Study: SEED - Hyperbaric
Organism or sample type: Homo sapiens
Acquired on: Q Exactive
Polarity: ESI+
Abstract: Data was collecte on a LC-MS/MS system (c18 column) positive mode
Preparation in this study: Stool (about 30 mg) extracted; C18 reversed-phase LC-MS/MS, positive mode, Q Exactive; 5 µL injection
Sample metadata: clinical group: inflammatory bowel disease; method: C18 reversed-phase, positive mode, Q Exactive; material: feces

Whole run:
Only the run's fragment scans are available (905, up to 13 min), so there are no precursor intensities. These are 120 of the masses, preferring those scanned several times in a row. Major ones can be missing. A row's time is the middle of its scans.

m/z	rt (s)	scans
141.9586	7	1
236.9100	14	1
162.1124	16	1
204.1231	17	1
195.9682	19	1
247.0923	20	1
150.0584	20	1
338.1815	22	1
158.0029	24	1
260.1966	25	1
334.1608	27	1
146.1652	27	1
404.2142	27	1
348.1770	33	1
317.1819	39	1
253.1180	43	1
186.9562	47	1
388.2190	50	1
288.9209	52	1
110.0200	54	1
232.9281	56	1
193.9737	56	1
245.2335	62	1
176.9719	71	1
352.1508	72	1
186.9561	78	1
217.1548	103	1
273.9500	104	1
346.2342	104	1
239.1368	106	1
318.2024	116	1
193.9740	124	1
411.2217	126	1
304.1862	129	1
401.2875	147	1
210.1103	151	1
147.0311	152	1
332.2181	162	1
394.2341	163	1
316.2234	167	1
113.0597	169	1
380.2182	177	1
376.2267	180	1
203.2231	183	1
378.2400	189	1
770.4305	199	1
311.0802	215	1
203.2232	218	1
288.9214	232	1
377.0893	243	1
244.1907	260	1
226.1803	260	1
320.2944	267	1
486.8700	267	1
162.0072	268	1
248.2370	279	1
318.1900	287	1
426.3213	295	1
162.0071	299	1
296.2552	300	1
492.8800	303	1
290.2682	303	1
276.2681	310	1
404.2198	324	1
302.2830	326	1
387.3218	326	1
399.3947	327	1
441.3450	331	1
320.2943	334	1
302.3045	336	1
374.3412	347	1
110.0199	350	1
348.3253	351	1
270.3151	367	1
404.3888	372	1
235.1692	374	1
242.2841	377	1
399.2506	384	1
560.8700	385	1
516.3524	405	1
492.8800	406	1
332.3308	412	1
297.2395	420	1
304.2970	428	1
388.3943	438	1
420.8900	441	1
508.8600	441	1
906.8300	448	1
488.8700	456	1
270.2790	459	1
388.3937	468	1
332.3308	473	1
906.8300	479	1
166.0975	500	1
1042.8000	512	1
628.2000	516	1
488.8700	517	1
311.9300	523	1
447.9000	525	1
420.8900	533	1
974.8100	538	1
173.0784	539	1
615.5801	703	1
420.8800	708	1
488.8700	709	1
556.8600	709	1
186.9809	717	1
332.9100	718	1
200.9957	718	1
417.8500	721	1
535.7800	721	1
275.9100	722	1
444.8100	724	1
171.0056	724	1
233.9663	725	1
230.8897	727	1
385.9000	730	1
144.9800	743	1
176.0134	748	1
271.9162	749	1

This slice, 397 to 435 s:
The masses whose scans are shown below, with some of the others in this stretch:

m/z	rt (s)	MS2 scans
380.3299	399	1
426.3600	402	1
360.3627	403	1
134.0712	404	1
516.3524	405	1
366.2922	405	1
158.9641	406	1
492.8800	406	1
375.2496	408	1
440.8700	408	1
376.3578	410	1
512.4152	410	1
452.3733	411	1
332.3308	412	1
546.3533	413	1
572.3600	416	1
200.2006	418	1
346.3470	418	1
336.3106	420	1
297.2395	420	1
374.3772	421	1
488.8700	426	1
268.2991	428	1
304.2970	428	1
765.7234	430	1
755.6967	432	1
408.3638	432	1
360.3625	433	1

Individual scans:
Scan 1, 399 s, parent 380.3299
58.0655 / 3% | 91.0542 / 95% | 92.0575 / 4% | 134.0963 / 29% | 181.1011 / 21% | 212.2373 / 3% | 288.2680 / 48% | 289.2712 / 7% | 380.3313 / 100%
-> Ion C27H42N+, likely [M]+ of C27H42N; structure open. Likely class: Benzene and substituted derivatives.
Peak formulas, by exact mass:
  91.0542 C7H7+
  134.0963 C9H12N+
  181.1011 C14H13+ (loss of C13H29N)
  288.2680 C20H34N+ (loss of C7H8)
  380.3313 C27H42N+ (precursor)
Candidates for C27H42N [M]+, with the chance of each:
  dibenzyl-dodecyl-methylazanium, CCCCCCCCCCCC[N+](C)(Cc1ccccc1)Cc1ccccc1, p=0.48
  other, p=0.52

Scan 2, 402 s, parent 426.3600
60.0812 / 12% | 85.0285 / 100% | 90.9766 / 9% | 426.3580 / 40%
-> Ion formula C25H48NO4+; adduct and structure open. Likely class: Fatty Acyls.
Peak formulas, by exact mass:
  60.0812 C3H10N+
  85.0285 C4H5O2+
  426.3580 C25H48NO4+ (precursor)

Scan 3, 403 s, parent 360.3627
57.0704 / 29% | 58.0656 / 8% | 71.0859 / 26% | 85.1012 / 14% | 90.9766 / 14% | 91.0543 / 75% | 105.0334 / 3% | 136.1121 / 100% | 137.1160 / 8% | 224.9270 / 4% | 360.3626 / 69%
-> Ion formula C25H46N+; adduct and structure open. Likely class: Benzene and substituted derivatives.
Peak formulas, by exact mass:
  57.0704 C4H9+
  58.0656 C3H8N+
  71.0859 C5H11+
  85.1012 C6H13+
  91.0543 C7H7+
  136.1121 C9H14N+
  360.3626 C25H46N+ (precursor)

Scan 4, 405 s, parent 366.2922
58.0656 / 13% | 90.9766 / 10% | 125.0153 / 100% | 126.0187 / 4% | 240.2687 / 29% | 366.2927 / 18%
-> Ion formula C23H41ClN+; adduct and structure open.
Peak formulas, by exact mass:
  58.0656 C3H8N+
  125.0153 C7H6Cl+
  240.2687 C16H34N+ (loss of C7H7Cl)
  366.2927 C23H41ClN+ (precursor)

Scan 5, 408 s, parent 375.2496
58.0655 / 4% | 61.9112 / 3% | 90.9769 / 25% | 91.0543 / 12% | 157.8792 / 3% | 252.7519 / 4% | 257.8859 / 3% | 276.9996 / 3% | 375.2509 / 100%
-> No confident formula. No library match.

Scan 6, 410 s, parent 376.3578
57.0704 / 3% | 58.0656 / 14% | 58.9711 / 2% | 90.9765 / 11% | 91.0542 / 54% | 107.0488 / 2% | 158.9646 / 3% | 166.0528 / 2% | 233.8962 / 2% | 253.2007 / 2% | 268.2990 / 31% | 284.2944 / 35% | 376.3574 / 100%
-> Ion C25H46NO+, likely [M]+ of C25H46NO; structure open.
Peak formulas, by exact mass:
  57.0704 C4H9+
  58.0656 C3H8N+
  91.0542 C7H7+
  107.0488 C7H7O+
  284.2944 C18H38NO+ (loss of C7H8)
  376.3574 C25H46NO+ (precursor)
Candidates for C25H46NO [M]+, with the chance of each:
  benzyl-(2-hydroxyhexadecyl)-dimethylazanium, CCCCCCCCCCCCCCC(O)C[N+](C)(C)Cc1ccccc1, p=0.46
  other, p=0.54

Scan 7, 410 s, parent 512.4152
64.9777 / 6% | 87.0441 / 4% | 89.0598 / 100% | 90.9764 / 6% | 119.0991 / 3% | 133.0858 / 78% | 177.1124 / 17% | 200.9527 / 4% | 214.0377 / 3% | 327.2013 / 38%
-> Ion C26H58NO8+, likely [M+NH4]+ of C26H54O8; structure open. Likely class: Organooxygen compounds.
Peak formulas, by exact mass:
  89.0598 C4H9O2+
  133.0858 C6H13O3+
  177.1124 C8H17O4+
  327.2013 C14H31O8+ (loss of C12H27N)

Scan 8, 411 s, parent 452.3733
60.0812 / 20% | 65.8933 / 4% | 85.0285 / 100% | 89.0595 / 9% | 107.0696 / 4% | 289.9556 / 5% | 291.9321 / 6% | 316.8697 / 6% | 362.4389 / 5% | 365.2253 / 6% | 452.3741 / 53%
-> Ion formula C27H50NO4+; adduct and structure open. Likely class: Fatty Acyls. A better scan would help confirm this.
Peak formulas, by exact mass:
  60.0812 C3H10N+
  85.0285 C4H5O2+
  107.0696 C4H11O3+
  452.3741 C27H50NO4+ (precursor)

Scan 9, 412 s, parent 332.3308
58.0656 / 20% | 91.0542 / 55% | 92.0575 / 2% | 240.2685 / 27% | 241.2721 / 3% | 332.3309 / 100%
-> [M]+ of C23H42N: Benzyl-dimethyl-tetradecylammonium, CCCCCCCCCCCCCC[N+](C)(C)Cc1ccccc1, or an isomer much like it. Likely class: Benzene and substituted derivatives.
Peak formulas, by exact mass:
  58.0656 C3H8N+
  91.0542 C7H7+
  240.2685 C16H34N+ (loss of C7H8)
  332.3309 C23H42N+ (precursor)

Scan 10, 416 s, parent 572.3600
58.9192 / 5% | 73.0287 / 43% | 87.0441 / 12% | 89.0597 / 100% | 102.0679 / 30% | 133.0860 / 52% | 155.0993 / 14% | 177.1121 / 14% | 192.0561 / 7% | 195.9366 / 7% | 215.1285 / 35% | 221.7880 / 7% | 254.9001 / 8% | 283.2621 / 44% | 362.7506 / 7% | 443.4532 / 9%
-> Best ion formula, uncertain: C33H50NO7+. The call may need more than this one scan.
Peak formulas, by exact mass:
  73.0287 C3H5O2+
  87.0441 C4H7O2+
  215.1285 C11H19O4+

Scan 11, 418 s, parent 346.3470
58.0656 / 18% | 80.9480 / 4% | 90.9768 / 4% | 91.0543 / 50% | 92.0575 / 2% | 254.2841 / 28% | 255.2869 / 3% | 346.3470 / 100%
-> Ion formula C24H44N+; adduct and structure open. Likely class: Benzene and substituted derivatives.
Peak formulas, by exact mass:
  58.0656 C3H8N+
  91.0543 C7H7+
  254.2841 C17H36N+ (loss of C7H8)
  346.3470 C24H44N+ (precursor)

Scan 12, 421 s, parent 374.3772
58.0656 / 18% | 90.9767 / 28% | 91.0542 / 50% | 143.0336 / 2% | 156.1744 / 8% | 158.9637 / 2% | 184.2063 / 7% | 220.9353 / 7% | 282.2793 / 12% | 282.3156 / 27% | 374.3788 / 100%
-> [M]+ of C26H48N; a weak lead is benzyl-heptadecyl-dimethylazanium, CCCCCCCCCCCCCCCCC[N+](C)(C)Cc1ccccc1 or something close to it.
Peak formulas, by exact mass:
  58.0656 C3H8N+
  91.0542 C7H7+
  156.1744 C10H22N+
  184.2063 C12H26N+ (loss of C14H22)
  282.3156 C19H40N+ (loss of C7H8)
  374.3788 C26H48N+ (precursor)
Candidates for C26H48N [M]+, with the chance of each:
  benzyl-heptadecyl-dimethylazanium, CCCCCCCCCCCCCCCCC[N+](C)(C)Cc1ccccc1, p=0.42
  CCCCCCCCCCCCCCCC(C)[N+](C)(C)Cc1ccccc1 (in silico), p=0.06
  other, p=0.52

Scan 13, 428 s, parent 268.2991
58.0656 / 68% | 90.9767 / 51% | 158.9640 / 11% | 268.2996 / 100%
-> Best ion formula, uncertain: C18H38N+. May be an in-source fragment.
Peak formulas, by exact mass:
  58.0656 C3H8N+
  268.2996 C18H38N+ (precursor)

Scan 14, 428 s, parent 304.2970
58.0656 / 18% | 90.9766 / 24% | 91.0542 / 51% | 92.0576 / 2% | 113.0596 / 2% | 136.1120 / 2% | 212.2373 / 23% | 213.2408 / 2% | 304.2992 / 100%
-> No confident formula. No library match.

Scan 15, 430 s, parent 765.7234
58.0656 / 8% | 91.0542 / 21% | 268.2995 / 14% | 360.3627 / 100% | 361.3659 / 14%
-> No confident formula. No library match.

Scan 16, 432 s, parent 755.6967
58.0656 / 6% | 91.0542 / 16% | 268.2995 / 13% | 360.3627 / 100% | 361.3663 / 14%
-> No confident formula. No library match.

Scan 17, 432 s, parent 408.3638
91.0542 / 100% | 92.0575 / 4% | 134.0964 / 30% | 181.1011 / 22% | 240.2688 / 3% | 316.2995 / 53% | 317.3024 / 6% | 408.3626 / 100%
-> Ion C29H46N+, likely [M]+ of C29H46N; structure open.
Peak formulas, by exact mass:
  91.0542 C7H7+
  134.0964 C9H12N+
  181.1011 C14H13+
  316.2995 C22H38N+ (loss of C7H8)
  408.3626 C29H46N+ (precursor)
Candidates for C29H46N [M]+, with the chance of each:
  CCCCCCCCCCCCCC[N+](C)(Cc1ccccc1)Cc1ccccc1 (in silico), p=0.17
  other, p=0.83

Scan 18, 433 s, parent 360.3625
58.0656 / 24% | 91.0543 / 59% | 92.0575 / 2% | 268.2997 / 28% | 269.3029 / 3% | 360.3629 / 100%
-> [M]+ of C25H46N: Cetalkonium, CCCCCCCCCCCCCCCC[N+](C)(C)Cc1ccccc1, or an isomer much like it.
Peak formulas, by exact mass:
  58.0656 C3H8N+
  91.0543 C7H7+
  268.2997 C18H38N+ (loss of C7H8)
  360.3629 C25H46N+ (precursor)

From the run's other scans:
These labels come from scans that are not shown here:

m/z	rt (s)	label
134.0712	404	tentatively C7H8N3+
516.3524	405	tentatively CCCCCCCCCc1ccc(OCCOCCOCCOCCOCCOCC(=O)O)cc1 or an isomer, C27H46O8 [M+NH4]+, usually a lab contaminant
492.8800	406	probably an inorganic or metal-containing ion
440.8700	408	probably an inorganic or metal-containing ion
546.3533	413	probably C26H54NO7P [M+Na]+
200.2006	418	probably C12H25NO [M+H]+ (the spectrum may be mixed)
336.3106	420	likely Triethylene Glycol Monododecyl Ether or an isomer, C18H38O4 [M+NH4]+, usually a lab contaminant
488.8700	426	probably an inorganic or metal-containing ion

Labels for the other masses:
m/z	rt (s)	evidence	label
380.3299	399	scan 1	probably C27H42N [M]+
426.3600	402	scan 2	C25H48NO4+
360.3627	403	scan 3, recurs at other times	C25H46N+ (perhaps background, or a peak's tail)
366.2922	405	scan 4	C23H41ClN+
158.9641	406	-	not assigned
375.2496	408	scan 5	not assigned
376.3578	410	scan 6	probably C25H46NO [M]+
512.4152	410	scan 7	probably C26H54O8 [M+NH4]+
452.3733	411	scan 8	probably C27H50NO4+
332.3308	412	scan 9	Benzyl-dimethyl-tetradecylammonium or an isomer, C23H42N [M]+, usually a lab contaminant
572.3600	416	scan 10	tentatively C33H50NO7+
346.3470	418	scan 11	C24H44N+
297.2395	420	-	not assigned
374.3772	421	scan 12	tentatively benzyl-heptadecyl-dimethylazanium or an isomer, C26H48N [M]+, usually a lab contaminant
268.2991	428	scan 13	tentatively C18H38N+
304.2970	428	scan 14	not assigned
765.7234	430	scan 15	not assigned
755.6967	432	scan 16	not assigned
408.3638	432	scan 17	probably C29H46N [M]+
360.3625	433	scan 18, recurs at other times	Cetalkonium or an isomer, C25H46N [M]+, usually a lab contaminant (perhaps background, or a peak's tail)